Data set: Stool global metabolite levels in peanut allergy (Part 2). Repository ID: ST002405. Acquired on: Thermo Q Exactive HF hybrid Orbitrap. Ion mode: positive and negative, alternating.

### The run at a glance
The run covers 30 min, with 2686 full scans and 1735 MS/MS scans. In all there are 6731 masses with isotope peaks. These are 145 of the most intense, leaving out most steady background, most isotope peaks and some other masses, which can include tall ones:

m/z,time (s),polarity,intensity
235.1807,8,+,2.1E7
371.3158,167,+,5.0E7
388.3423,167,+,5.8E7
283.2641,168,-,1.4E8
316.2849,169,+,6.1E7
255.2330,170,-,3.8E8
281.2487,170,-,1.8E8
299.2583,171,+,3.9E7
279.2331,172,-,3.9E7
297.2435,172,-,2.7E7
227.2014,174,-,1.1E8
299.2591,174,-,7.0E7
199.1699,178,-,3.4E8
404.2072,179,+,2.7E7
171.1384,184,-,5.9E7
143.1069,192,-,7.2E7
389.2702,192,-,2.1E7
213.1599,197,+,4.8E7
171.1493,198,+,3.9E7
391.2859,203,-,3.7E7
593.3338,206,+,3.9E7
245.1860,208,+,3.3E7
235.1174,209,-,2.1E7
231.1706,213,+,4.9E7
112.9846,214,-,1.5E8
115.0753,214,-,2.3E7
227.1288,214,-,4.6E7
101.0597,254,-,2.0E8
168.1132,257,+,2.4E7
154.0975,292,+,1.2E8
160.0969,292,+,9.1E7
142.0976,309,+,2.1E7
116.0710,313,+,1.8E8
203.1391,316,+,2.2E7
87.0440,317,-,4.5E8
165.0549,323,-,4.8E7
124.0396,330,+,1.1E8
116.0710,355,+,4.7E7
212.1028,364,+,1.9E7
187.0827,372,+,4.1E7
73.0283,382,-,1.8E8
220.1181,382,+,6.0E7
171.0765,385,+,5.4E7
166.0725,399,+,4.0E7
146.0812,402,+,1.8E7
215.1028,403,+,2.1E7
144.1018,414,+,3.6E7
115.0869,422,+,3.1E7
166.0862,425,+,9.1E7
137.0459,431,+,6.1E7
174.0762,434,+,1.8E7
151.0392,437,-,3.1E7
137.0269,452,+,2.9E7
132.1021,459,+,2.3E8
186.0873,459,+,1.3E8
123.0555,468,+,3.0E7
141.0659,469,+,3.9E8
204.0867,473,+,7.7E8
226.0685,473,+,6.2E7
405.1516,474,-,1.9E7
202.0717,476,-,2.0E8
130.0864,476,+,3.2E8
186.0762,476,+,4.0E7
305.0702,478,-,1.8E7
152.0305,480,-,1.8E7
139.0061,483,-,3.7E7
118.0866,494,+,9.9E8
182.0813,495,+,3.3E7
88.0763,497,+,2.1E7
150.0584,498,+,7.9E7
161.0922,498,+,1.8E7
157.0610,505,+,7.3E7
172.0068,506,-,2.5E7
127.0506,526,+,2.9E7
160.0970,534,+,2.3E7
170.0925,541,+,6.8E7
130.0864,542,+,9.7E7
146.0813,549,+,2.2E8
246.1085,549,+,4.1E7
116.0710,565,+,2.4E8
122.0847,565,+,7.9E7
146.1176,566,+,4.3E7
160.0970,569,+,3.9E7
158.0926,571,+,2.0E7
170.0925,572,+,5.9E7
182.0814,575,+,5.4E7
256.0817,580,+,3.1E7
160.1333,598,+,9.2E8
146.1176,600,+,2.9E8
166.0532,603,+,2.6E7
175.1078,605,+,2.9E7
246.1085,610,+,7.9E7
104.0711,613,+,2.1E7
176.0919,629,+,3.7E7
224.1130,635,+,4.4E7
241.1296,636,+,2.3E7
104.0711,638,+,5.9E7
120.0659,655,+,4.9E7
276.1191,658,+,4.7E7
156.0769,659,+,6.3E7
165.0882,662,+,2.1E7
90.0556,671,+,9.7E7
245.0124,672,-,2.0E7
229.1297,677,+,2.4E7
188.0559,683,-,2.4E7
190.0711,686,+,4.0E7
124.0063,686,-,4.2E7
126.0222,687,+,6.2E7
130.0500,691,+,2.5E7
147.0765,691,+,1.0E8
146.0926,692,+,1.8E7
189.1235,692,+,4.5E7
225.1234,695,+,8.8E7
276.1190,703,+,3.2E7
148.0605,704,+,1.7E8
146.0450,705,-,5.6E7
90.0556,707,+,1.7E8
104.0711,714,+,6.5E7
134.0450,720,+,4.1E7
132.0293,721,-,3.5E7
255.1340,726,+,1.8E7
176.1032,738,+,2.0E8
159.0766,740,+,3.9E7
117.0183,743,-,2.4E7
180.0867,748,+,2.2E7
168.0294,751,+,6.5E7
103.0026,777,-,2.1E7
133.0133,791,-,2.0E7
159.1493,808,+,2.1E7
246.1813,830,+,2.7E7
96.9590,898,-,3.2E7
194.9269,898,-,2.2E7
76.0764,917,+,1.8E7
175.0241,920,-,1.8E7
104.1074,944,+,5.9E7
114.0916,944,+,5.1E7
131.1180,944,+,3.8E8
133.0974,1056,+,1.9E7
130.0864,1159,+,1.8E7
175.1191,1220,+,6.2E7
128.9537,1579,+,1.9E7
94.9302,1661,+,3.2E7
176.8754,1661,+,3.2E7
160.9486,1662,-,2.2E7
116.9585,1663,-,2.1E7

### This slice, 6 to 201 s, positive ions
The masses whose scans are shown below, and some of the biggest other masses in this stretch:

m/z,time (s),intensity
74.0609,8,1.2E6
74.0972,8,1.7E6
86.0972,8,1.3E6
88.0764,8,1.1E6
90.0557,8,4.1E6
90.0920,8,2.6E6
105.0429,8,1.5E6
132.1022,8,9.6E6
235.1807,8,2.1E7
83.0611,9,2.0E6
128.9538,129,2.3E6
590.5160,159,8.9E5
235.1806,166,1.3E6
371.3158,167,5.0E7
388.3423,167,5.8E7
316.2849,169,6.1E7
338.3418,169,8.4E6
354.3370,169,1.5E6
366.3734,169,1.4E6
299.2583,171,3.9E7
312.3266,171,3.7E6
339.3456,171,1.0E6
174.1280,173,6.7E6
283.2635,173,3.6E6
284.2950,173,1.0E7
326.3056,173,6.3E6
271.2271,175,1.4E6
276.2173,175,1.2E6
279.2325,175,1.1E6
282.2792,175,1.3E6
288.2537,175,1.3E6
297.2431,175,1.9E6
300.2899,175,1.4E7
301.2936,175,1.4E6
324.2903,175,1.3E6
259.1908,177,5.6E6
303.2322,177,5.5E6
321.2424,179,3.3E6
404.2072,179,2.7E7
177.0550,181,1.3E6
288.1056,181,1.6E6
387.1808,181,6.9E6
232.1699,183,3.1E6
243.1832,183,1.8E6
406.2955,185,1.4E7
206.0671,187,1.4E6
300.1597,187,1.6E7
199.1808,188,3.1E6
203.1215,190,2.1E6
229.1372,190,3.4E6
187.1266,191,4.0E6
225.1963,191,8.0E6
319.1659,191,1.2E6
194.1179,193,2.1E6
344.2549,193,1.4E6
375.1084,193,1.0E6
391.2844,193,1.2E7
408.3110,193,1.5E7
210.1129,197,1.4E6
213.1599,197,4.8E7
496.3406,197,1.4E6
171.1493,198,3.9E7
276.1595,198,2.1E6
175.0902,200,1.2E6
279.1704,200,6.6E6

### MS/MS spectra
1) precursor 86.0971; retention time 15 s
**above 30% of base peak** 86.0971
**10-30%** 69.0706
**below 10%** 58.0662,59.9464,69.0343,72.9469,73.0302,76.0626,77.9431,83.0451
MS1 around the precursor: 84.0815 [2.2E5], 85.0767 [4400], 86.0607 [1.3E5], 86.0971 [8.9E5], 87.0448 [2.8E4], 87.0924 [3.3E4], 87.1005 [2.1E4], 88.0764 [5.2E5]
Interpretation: Losses from the precursor: NH3 to 69.0706, C2H4 to 58.0662. Fragments with one fitting formula: 69.0706 C5H9+.

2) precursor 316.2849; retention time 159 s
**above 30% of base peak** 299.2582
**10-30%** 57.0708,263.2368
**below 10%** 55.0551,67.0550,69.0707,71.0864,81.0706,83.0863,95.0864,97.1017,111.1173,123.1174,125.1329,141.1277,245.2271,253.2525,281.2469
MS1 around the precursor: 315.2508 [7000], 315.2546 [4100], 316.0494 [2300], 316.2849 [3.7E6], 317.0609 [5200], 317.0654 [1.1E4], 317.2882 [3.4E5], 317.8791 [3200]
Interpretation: The ion is C18H38NO3+.
Peak formulas, by exact mass:
- 55.0551 = C4H7+
- 57.0708 = C4H9+
- 67.0550 = C5H7+
- 69.0707 = C5H9+
- 71.0864 = C5H11+
- 81.0706 = C6H9+
- 83.0863 = C6H11+
- 95.0864 = C7H11+
- 97.1017 = C7H13+
- 111.1173 = C8H15+
- 123.1174 = C9H15+
- 125.1329 = C9H17+
- 141.1277 = C9H17O+
- 245.2271 = C18H29+
- 253.2525 = C17H33O+ (CH5NO2 lost)
- 263.2368 = C18H31O+ (2 H2O + NH3 lost)
- 281.2469 = C18H33O2+ (H2O + NH3 lost)
- 299.2582 = C18H35O3+ (NH3 lost)

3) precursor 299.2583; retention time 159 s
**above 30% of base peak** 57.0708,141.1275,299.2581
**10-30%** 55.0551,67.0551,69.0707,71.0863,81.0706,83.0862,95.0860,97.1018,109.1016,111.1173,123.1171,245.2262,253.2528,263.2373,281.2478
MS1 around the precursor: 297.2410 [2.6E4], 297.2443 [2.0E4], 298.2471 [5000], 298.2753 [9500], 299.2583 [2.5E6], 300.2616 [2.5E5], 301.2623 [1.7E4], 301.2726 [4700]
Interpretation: Comes out with scan 2, whose fragments include this mass, so it may be a piece formed before the scan. From this scan alone: The ion is C18H35O3+. Class: Fatty Acyls.
Peak formulas, by exact mass:
- 55.0551 = C4H7+
- 57.0708 = C4H9+
- 67.0551 = C5H7+
- 69.0707 = C5H9+
- 71.0863 = C5H11+
- 81.0706 = C6H9+
- 83.0862 = C6H11+
- 95.0860 = C7H11+
- 97.1018 = C7H13+
- 109.1016 = C8H13+
- 111.1173 = C8H15+
- 123.1171 = C9H15+
- 141.1275 = C9H17O+
- 245.2262 = C18H29+ (3 H2O lost)
- 253.2528 = C17H33O+ (CH2O2 lost)
- 263.2373 = C18H31O+ (2 H2O lost)
- 281.2478 = C18H33O2+ (H2O lost)
- 299.2581 = precursor

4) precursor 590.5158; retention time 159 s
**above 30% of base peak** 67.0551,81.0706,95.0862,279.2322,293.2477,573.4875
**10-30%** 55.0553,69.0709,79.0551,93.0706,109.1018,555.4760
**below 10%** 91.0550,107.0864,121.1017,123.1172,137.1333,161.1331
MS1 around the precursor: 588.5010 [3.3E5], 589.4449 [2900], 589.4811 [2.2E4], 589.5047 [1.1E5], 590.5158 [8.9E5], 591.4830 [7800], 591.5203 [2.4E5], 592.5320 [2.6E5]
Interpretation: Ion C37H68NO4+, likely [M+NH4]+ of C37H64O4; structure open.
Peak formulas, by exact mass:
- 55.0553 = C4H7+
- 67.0551 = C5H7+
- 69.0709 = C5H9+
- 79.0551 = C6H7+
- 81.0706 = C6H9+
- 91.0550 = C7H7+
- 93.0706 = C7H9+
- 95.0862 = C7H11+
- 107.0864 = C8H11+
- 109.1018 = C8H13+
- 121.1017 = C9H13+
- 123.1172 = C9H15+
- 137.1333 = C10H17+
- 161.1331 = C12H17+
- 279.2322 = C18H31O2+
- 293.2477 = C19H33O2+
- 555.4760 = C37H63O3+ (H2O + NH3 lost)
- 573.4875 = C37H65O4+ (NH3 lost)

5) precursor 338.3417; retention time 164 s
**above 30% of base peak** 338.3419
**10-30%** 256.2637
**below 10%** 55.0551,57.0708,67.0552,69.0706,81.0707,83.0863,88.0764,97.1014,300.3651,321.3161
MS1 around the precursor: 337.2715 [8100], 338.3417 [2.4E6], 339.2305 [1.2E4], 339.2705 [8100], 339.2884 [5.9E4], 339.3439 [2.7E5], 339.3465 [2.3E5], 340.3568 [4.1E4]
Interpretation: The ion is C22H44NO+.
Peak formulas, by exact mass:
- 55.0551 = C4H7+
- 57.0708 = C4H9+
- 67.0552 = C5H7+
- 69.0706 = C5H9+
- 81.0707 = C6H9+
- 83.0863 = C6H11+
- 88.0764 = C4H10NO+
- 97.1014 = C7H13+
- 256.2637 = C16H34NO+ (C6H10 lost)
- 321.3161 = C22H41O+ (NH3 lost)
- 338.3419 = precursor

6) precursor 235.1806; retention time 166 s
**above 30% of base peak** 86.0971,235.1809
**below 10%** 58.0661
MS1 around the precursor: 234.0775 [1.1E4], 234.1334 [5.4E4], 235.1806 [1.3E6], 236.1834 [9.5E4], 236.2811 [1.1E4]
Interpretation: Ion C14H23N2O+, likely [M+H]+ of C14H22N2O; structure open.
Peak formulas, by exact mass:
- 58.0661 = C3H8N+
- 86.0971 = C5H12N+
- 235.1809 = precursor

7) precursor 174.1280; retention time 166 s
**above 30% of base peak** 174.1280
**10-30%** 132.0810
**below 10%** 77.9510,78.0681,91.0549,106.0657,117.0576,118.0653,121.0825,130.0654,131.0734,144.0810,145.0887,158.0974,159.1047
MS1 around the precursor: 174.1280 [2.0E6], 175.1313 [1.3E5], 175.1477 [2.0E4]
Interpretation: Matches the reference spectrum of 2,2,4-Trimethyl-1,2-dihydroquinoline. Formula C12H15N, ion [M+H]+, structure CC1=CC(C)(C)Nc2ccccc21. Belongs to Organoheterocyclic compounds > Quinolines and derivatives.
Peak formulas, by exact mass:
- 91.0549 = C7H7+ (C5H9N lost)
- 106.0657 = C7H8N+ (C5H8 lost)
- 117.0576 = C8H7N+•
- 118.0653 = C8H8N+ (C4H8 lost)
- 130.0654 = C9H8N+ (C3H8 lost)
- 132.0810 = C9H10N+ (C3H6 lost)
- 144.0810 = C10H10N+ (C2H6 lost)
- 145.0887 = C10H11N+•
- 158.0974 = C11H12N+ (CH4 lost)
- 159.1047 = C11H13N+•
- 174.1280 = precursor

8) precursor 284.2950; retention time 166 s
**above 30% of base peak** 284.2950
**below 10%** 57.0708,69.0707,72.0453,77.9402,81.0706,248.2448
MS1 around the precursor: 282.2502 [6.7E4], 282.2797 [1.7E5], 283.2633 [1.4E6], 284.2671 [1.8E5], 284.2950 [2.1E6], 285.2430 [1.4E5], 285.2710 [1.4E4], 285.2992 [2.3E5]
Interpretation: Ion C18H38NO+, likely [M+H]+ of C18H37NO; structure open.
Peak formulas, by exact mass:
- 57.0708 = C4H9+
- 69.0707 = C5H9+
- 72.0453 = C3H6NO+
- 81.0706 = C6H9+
- 284.2950 = precursor

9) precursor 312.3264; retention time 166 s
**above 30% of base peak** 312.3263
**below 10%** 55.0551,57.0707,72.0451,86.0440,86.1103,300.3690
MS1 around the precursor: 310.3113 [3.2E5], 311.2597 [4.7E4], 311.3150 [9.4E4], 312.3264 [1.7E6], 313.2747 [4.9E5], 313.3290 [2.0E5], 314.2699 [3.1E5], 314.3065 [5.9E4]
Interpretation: Ion C20H42NO+, likely [M+H]+ of C20H41NO; structure open. Class: Fatty Acyls.
Peak formulas, by exact mass:
- 55.0551 = C4H7+
- 57.0707 = C4H9+
- 72.0451 = C3H6NO+
- 312.3263 = precursor

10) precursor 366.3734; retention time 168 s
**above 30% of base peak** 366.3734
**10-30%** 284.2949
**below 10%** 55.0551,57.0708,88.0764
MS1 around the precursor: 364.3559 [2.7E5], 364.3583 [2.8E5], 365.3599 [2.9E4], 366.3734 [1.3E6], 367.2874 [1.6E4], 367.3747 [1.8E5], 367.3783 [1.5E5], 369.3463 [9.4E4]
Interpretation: [M+H]+ of C24H47NO; probably N-cyclohexyloctadecanamide, CCCCCCCCCCCCCCCCCC(=O)NC1CCCCC1 or a near isomer.
Peak formulas, by exact mass:
- 55.0551 = C4H7+
- 57.0708 = C4H9+
- 88.0764 = C4H10NO+
- 284.2949 = C18H38NO+ (C6H10 lost)
- 366.3734 = precursor

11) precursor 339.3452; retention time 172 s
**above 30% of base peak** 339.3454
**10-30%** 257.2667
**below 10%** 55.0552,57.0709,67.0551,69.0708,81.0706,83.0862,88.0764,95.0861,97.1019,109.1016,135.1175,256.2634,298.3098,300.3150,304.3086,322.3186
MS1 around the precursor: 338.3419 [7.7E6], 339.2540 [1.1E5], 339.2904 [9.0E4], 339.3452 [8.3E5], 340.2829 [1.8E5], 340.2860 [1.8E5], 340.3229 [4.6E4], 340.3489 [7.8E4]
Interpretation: The ion is C22H44NO+. Class: Fatty Acyls. The selected precursor is its M+1 isotope peak.

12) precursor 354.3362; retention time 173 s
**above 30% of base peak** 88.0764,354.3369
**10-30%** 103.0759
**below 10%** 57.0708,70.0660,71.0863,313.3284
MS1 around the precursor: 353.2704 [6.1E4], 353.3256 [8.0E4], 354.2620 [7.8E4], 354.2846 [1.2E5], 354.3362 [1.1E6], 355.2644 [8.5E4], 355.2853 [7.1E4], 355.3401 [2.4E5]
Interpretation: The ion is C22H44NO2+.
Chance of each structure for C22H43NO2 [M+H]+:
- 1-morpholin-4-yloctadecan-1-one, CCCCCCCCCCCCCCCCCC(=O)N1CCOCC1 0.17
- other 0.83
Peak formulas, by exact mass:
- 57.0708 = C4H9+
- 70.0660 = C4H8N+
- 71.0863 = C5H11+
- 88.0764 = C4H10NO+
- 103.0759 = C5H11O2+
- 354.3369 = precursor

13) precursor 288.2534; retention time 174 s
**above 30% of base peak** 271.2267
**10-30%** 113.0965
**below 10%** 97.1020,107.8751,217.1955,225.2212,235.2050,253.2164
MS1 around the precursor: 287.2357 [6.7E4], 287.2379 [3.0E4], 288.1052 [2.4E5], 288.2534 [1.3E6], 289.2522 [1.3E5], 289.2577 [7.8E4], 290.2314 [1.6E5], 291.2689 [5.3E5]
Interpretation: The ion is C16H34NO3+. Class: Fatty Acyls.
Peak formulas, by exact mass:
- 97.1020 = C7H13+
- 113.0965 = C7H13O+
- 217.1955 = C16H25+
- 225.2212 = C15H29O+ (CH5NO2 lost)
- 235.2050 = C16H27O+ (2 H2O + NH3 lost)
- 253.2164 = C16H29O2+ (H2O + NH3 lost)
- 271.2267 = C16H31O3+ (NH3 lost)

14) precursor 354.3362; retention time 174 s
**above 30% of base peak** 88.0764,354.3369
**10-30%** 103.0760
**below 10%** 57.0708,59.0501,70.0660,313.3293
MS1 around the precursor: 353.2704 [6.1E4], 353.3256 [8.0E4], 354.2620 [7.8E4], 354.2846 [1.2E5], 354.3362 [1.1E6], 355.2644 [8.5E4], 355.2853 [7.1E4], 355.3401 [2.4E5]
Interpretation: Ion C22H44NO2+, likely [M+H]+ of C22H43NO2; structure open.
Chance of each structure for C22H43NO2 [M+H]+:
- 1-morpholin-4-yloctadecan-1-one, CCCCCCCCCCCCCCCCCC(=O)N1CCOCC1 0.27
- other 0.73
Peak formulas, by exact mass:
- 57.0708 = C4H9+
- 59.0501 = C3H7O+
- 70.0660 = C4H8N+
- 88.0764 = C4H10NO+
- 103.0760 = C5H11O2+
- 354.3369 = precursor

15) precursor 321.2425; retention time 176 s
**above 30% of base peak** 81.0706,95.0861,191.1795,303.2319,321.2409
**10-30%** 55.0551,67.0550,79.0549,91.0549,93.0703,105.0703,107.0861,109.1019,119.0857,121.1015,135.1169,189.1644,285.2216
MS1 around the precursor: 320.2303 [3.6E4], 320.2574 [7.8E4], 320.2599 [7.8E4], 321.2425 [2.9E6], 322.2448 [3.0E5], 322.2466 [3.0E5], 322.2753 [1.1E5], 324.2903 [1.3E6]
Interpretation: Losses from the precursor: H2O to 303.2319, 2 H2O to 285.2216. Fragments with one fitting formula: 135.1169 C10H15+, 121.1015 C9H13+, 119.0857 C9H11+, 109.1019 C8H13+, 107.0861 C8H11+, 105.0703 C8H9+, 95.0861 C7H11+, 93.0703 C7H9+, 91.0549 C7H7+, 81.0706 C6H9+, 79.0549 C6H7+, 67.0550 C5H7+, 55.0551 C4H7+.

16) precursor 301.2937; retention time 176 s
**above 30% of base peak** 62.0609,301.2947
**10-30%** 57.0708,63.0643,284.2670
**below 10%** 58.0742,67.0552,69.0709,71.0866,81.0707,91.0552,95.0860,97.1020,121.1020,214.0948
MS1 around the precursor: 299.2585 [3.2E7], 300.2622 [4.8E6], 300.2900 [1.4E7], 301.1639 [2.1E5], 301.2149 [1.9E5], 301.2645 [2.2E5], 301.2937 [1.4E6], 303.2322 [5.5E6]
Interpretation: [M+H]+ of C18H37NO2; probably Palmitoylethanolamide, CCCCCCCCCCCCCCCC(=O)NCCO or a near isomer. Class: Organonitrogen compounds. The selected precursor is its M+1 isotope peak.

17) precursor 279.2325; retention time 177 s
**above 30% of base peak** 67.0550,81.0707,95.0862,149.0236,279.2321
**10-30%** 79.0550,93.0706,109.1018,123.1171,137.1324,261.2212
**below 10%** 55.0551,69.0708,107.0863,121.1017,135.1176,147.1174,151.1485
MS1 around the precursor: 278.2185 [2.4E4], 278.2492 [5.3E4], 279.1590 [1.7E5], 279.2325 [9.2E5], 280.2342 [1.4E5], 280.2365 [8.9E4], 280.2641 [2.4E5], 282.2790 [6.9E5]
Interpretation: The ion is C18H31O2+. Class: Fatty Acyls.
Peak formulas, by exact mass:
- 55.0551 = C4H7+
- 67.0550 = C5H7+
- 69.0708 = C5H9+
- 79.0550 = C6H7+
- 81.0707 = C6H9+
- 93.0706 = C7H9+
- 95.0862 = C7H11+
- 107.0863 = C8H11+
- 109.1018 = C8H13+
- 121.1017 = C9H13+
- 123.1171 = C9H15+
- 135.1176 = C10H15+
- 137.1324 = C10H17+
- 147.1174 = C11H15+
- 151.1485 = C11H19+
- 261.2212 = C18H29O+ (H2O lost)
- 279.2321 = precursor

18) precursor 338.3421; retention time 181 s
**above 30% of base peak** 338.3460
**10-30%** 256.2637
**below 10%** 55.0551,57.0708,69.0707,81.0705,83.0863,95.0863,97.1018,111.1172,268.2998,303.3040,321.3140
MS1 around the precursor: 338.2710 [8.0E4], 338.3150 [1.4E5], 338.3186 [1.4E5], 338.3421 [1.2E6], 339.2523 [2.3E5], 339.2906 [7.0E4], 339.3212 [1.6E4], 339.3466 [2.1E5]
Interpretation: Tentative: FA 22:1 amide (C22H43NO, [M+H]+). Double-bond position and branching are not determined.
Peak formulas, by exact mass:
- 55.0551 = C4H7+
- 57.0708 = C4H9+
- 69.0707 = C5H9+
- 81.0705 = C6H9+
- 83.0863 = C6H11+
- 95.0863 = C7H11+
- 97.1018 = C7H13+
- 111.1172 = C8H15+
- 256.2637 = C16H34NO+ (C6H10 lost)
- 303.3040 = C22H39+ (H2O + NH3 lost)
- 338.3460 = precursor

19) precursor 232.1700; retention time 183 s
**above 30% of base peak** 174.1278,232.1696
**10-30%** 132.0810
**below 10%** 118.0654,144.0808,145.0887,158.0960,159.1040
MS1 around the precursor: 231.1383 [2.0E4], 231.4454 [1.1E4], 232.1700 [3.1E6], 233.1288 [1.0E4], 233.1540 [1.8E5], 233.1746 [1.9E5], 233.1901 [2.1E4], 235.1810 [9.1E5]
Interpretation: Ion C15H22NO+, likely [M+H]+ of C15H21NO; structure open.
Peak formulas, by exact mass:
- 118.0654 = C8H8N+
- 132.0810 = C9H10N+
- 144.0808 = C10H10N+ (C5H12O lost)
- 158.0960 = C11H12N+ (C4H10O lost)
- 174.1278 = C12H16N+ (C3H6O lost)
- 232.1696 = precursor

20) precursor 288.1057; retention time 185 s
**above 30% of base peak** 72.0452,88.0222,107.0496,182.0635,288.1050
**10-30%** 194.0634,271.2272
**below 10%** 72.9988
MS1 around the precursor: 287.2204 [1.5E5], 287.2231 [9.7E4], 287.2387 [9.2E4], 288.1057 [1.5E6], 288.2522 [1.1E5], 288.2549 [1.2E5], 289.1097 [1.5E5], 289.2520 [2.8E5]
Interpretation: Ion C16H18NO2S+, likely [M+H]+ of C16H17NO2S; structure open. Class: Benzene and substituted derivatives.
Chance of each structure for C16H17NO2S [M+H]+:
- CN(C)C(=S)Oc1ccc(Cc2ccccc2O)cc1 (in silico) 0.20
- other 0.80
Peak formulas, by exact mass:
- 72.0452 = C3H6NO+
- 88.0222 = C3H6NS+
- 107.0496 = C7H7O+
- 182.0635 = C9H12NOS+
- 194.0634 = C10H12NOS+ (C6H6O lost)
- 288.1050 = precursor

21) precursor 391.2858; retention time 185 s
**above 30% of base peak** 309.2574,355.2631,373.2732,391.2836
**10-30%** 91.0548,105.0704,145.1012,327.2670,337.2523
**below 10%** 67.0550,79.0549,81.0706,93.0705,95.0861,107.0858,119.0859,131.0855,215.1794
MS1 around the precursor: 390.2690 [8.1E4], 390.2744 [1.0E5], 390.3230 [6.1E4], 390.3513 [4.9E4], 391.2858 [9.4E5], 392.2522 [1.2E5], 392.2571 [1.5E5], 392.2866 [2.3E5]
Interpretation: The ion is C24H39O4+. Class: Steroids and steroid derivatives.
Peak formulas, by exact mass:
- 67.0550 = C5H7+
- 79.0549 = C6H7+
- 81.0706 = C6H9+
- 91.0548 = C7H7+
- 93.0705 = C7H9+
- 95.0861 = C7H11+
- 105.0704 = C8H9+
- 107.0858 = C8H11+
- 119.0859 = C9H11+
- 131.0855 = C10H11+
- 145.1012 = C11H13+
- 215.1794 = C16H23+
- 309.2574 = C23H33+
- 337.2523 = C24H33O+ (3 H2O lost)
- 355.2631 = C24H35O2+ (2 H2O lost)
- 373.2732 = C24H37O3+ (H2O lost)
- 391.2836 = precursor

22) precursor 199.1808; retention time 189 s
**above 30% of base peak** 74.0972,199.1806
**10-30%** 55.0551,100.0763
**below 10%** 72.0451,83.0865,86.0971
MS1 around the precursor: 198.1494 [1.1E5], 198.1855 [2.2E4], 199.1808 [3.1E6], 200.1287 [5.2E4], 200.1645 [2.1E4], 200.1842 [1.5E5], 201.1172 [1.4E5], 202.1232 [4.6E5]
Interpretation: The ion is C11H23N2O+.
Peak formulas, by exact mass:
- 55.0551 = C4H7+
- 72.0451 = C3H6NO+
- 74.0972 = C4H12N+
- 83.0865 = C6H11+
- 86.0971 = C5H12N+
- 100.0763 = C5H10NO+ (C6H13N lost)
- 199.1806 = precursor

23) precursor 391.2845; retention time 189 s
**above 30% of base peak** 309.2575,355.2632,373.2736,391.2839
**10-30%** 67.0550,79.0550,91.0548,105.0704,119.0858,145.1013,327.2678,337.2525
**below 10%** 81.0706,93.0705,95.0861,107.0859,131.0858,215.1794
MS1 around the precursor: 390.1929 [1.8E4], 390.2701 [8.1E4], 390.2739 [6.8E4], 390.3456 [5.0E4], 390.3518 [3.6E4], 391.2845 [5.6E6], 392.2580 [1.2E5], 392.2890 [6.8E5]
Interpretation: 12-Ketolithocholic acid, C24H38O4, [M+H]+, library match (level 2). SMILES CC(CCC(=O)O)C1CCC2C3CCC4CC(O)CCC4(C)C3CC(=O)C12C.
Peak formulas, by exact mass:
- 79.0550 = C6H7+
- 81.0706 = C6H9+
- 91.0548 = C7H7+
- 93.0705 = C7H9+
- 95.0861 = C7H11+
- 105.0704 = C8H9+
- 107.0859 = C8H11+
- 119.0858 = C9H11+
- 131.0858 = C10H11+
- 145.1013 = C11H13+
- 215.1794 = C16H23+
- 309.2575 = C23H33+
- 327.2678 = C23H35O+ (CH2O2 + H2O lost)
- 337.2525 = C24H33O+ (3 H2O lost)
- 355.2632 = C24H35O2+ (2 H2O lost)
- 373.2736 = C24H37O3+ (H2O lost)
- 391.2839 = precursor

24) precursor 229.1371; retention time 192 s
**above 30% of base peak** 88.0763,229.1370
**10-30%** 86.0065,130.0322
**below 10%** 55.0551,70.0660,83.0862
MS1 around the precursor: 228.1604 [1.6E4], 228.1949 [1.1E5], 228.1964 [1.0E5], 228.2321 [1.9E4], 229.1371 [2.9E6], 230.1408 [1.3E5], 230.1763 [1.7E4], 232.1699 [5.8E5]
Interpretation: The ion is C11H21N2OS+. Class: Oxazinanes.
Peak formulas, by exact mass:
- 55.0551 = C4H7+
- 70.0660 = C4H8N+
- 83.0862 = C6H11+
- 86.0065 = C3H4NS+
- 88.0763 = C4H10NO+
- 130.0322 = C5H8NOS+ (C6H13N lost)
- 229.1370 = precursor

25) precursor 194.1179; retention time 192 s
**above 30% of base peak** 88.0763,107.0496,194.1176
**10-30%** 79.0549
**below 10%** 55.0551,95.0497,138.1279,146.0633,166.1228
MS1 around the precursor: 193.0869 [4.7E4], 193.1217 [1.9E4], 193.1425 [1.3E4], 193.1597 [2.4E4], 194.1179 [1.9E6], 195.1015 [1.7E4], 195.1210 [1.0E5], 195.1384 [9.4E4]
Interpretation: Ion C11H16NO2+, likely [M+H]+ of C11H15NO2; structure open.
Chance of each structure for C11H15NO2 [M+H]+:
- 2-(morpholin-4-ylmethyl)phenol, Oc1ccccc1CN1CCOCC1 0.14
- other 0.86
Peak formulas, by exact mass:
- 55.0551 = C4H7+
- 79.0549 = C6H7+
- 88.0763 = C4H10NO+
- 95.0497 = C6H7O+ (C5H9NO lost)
- 107.0496 = C7H7O+ (C4H9NO lost)
- 138.1279 = C9H16N+ (C2O2 lost)
- 166.1228 = C10H16NO+ (CO lost)
- 194.1176 = precursor

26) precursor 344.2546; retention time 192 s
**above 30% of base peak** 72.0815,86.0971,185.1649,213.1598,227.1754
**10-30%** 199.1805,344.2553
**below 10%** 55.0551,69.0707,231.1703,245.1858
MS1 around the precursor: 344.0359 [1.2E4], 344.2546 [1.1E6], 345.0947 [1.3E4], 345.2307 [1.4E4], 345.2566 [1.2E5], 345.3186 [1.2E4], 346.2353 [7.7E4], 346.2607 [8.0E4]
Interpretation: Ion C17H34N3O4+, likely [M+H]+ of C17H33N3O4; structure open. Class: Polypeptides.
Chance of each structure for C17H33N3O4 [M+H]+:
- Val-Ile-Ile, CCC(C)C(NC(=O)C(NC(=O)C(N)C(C)C)C(C)CC)C(=O)O 0.06
- Val-Ile-Leu, CCC(C)C(NC(=O)C(N)C(C)C)C(=O)NC(CC(C)C)C(=O)O 0.04
- Val-Leu-Ile, CCC(C)C(NC(=O)C(CC(C)C)NC(=O)C(N)C(C)C)C(=O)O 0.03
- other 0.87
Peak formulas, by exact mass:
- 55.0551 = C4H7+
- 69.0707 = C5H9+
- 72.0815 = C4H10N+
- 86.0971 = C5H12N+
- 185.1649 = C10H21N2O+
- 199.1805 = C11H23N2O+
- 213.1598 = C11H21N2O2+
- 227.1754 = C12H23N2O2+
- 231.1703 = C11H23N2O3+
- 245.1858 = C12H25N2O3+ (C5H9NO lost)
- 344.2553 = precursor

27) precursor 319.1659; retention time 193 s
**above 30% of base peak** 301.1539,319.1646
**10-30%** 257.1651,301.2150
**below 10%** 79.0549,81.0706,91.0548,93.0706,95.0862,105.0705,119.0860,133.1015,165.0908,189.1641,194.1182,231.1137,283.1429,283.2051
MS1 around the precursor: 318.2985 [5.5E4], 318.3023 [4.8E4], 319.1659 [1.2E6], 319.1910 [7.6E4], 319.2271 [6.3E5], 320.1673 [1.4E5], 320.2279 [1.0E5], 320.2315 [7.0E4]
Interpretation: Ion formula probably C17H23N2O4+. This scan alone may not settle the call.
Peak formulas, by exact mass:
- 79.0549 = C6H7+
- 81.0706 = C6H9+
- 91.0548 = C7H7+
- 93.0706 = C7H9+
- 95.0862 = C7H11+
- 105.0705 = C8H9+
- 119.0860 = C9H11+
- 133.1015 = C10H13+
- 165.0908 = C10H13O2+
- 189.1641 = C14H21+
- 194.1182 = C11H16NO2+
- 231.1137 = C13H15N2O2+ (C4H8O2 lost)
- 257.1651 = C16H21N2O+ (CH2O3 lost)
- 301.1539 = C17H21N2O3+ (H2O lost)
- 319.1646 = precursor

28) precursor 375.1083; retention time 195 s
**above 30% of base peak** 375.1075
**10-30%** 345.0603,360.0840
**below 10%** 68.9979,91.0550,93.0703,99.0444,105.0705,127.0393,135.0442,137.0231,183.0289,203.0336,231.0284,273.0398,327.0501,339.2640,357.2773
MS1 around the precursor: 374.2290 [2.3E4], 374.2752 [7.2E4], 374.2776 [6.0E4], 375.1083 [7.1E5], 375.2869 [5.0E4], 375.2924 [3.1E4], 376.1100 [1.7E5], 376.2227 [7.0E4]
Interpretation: Ion C19H19O8+, likely [M+H]+ of C19H18O8; structure open.
Chance of each structure for C19H18O8 [M+H]+:
- COc1c(OC)c(OC)c2c(=O)cc(-c3ccc(O)c(O)c3)oc2c1OC 0.10
- other 0.90
Peak formulas, by exact mass:
- 68.9979 = C3HO2+
- 91.0550 = C7H7+
- 93.0703 = C7H9+
- 99.0444 = C5H7O2+
- 105.0705 = C8H9+
- 127.0393 = C6H7O3+
- 135.0442 = C8H7O2+
- 137.0231 = C7H5O3+
- 183.0289 = C8H7O5+
- 203.0336 = C11H7O4+
- 231.0284 = C12H7O5+
- 273.0398 = C14H9O6+
- 327.0501 = C17H11O7+
- 345.0603 = C17H13O8+ (C2H6 lost)
- 360.0840 = C18H16O8+•
- 375.1075 = precursor

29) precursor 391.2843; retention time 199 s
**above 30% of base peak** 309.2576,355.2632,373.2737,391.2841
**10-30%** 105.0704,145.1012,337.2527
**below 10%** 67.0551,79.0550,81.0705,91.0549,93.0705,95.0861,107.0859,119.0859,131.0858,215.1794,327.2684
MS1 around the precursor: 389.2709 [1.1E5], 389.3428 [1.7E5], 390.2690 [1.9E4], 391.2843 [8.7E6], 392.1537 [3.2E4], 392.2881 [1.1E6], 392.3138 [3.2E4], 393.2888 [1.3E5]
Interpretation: Level 2: 12-Ketolithocholic acid | C24H38O4 | [M+H]+ | CC(CCC(=O)O)C1CCC2C3CCC4CC(O)CCC4(C)C3CC(=O)C12C. Compound class: Lipids and lipid-like molecules > Steroids and steroid derivatives.
Peak formulas, by exact mass:
- 79.0550 = C6H7+
- 81.0705 = C6H9+
- 91.0549 = C7H7+
- 93.0705 = C7H9+
- 95.0861 = C7H11+
- 105.0704 = C8H9+
- 107.0859 = C8H11+
- 119.0859 = C9H11+
- 131.0858 = C10H11+
- 145.1012 = C11H13+
- 215.1794 = C16H23+
- 309.2576 = C23H33+
- 327.2684 = C23H35O+ (CH2O2 + H2O lost)
- 337.2527 = C24H33O+ (3 H2O lost)
- 355.2632 = C24H35O2+ (2 H2O lost)
- 373.2737 = C24H37O3+ (H2O lost)
- 391.2841 = precursor

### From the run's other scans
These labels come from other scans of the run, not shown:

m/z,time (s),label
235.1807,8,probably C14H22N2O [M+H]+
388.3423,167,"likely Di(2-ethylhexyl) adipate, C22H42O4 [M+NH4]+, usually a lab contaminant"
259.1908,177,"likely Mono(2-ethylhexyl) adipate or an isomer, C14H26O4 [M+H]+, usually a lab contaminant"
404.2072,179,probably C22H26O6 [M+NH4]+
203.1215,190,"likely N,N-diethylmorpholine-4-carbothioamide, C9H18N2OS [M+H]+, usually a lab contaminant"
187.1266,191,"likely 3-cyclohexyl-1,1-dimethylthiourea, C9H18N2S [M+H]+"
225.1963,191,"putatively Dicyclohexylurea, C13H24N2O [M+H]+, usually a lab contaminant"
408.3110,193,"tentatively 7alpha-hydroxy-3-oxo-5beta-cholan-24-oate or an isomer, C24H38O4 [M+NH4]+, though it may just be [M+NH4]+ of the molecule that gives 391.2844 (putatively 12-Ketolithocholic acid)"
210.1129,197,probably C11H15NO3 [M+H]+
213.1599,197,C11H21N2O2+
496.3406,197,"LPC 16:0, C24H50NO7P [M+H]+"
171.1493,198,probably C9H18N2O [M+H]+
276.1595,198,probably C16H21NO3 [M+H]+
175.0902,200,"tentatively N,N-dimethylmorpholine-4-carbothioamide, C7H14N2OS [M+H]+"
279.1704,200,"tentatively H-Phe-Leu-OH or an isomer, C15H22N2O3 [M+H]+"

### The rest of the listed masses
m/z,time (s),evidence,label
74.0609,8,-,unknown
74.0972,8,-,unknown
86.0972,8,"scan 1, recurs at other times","unknown (perhaps background, or a peak's tail)"
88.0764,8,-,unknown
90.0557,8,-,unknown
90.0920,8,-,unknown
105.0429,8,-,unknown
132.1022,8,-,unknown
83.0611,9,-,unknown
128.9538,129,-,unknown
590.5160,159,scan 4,probably C37H64O4 [M+NH4]+
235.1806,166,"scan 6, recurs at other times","probably C14H22N2O [M+H]+ (perhaps background, or a peak's tail)"
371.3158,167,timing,"probably [M+H]+ of the molecule that gives 388.3423 (likely Di(2-ethylhexyl) adipate), usually a lab contaminant"
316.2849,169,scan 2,C18H38NO3+
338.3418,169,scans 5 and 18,"tentatively FA 22:1 amide or an isomer, C22H43NO [M+H]+, usually a lab contaminant"
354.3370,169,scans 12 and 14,probably C22H43NO2 [M+H]+
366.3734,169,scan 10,"likely N-cyclohexyloctadecanamide or an isomer, C24H47NO [M+H]+, usually a lab contaminant"
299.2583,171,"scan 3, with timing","C18H35O3+, probably an in-source fragment of the molecule that gives 316.2849 (C18H38NO3+)"
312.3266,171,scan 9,probably C20H41NO [M+H]+
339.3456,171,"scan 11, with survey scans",probably an isotope peak of 338.3418
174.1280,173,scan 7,"putatively 2,2,4-Trimethyl-1,2-dihydroquinoline, C12H15N [M+H]+, usually a lab contaminant"
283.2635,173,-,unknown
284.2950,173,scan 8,probably C18H37NO [M+H]+
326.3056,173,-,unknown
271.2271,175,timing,probably an in-source fragment of the molecule that gives 288.2537 (C16H34NO3+)
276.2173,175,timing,"probably [M+NH4]+ of the molecule that gives 259.1908 (likely Mono(2-ethylhexyl) adipate or an isomer), usually a lab contaminant"
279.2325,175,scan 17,C18H31O2+
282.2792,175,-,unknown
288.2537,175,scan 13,C16H34NO3+
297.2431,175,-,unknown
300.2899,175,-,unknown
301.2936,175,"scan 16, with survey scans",probably an isotope peak of 300.2899
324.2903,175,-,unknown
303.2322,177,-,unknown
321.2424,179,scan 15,unknown
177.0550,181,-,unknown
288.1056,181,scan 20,probably C16H17NO2S [M+H]+
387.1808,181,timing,probably [M+H]+ of the molecule that gives 404.2072 (C22H26O6)
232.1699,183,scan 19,probably C15H21NO [M+H]+
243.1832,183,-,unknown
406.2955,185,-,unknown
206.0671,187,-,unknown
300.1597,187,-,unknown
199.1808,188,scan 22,C11H23N2O+
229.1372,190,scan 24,C11H21N2OS+
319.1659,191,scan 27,tentatively C17H23N2O4+
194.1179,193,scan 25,probably C11H15NO2 [M+H]+
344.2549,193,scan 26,probably C17H33N3O4 [M+H]+
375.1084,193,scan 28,probably C19H18O8 [M+H]+
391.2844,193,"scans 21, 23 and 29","putatively 12-Ketolithocholic acid, C24H38O4 [M+H]+"

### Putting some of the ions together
- At 167 s, 2 masses probably come from one molecule, likely Di(2-ethylhexyl) adipate (C22H42O4), usually a lab contaminant: 388.3423 [M+NH4]+ and 371.3158 [M+H]+.
- At 177 s, 2 masses probably come from one molecule, likely Mono(2-ethylhexyl) adipate or an isomer (C14H26O4), usually a lab contaminant: 259.1908 [M+H]+ and 276.2173 [M+NH4]+.
- At 179 s, 2 masses probably come from one molecule, C22H26O6: 404.2072 [M+NH4]+ and 387.1808 [M+H]+.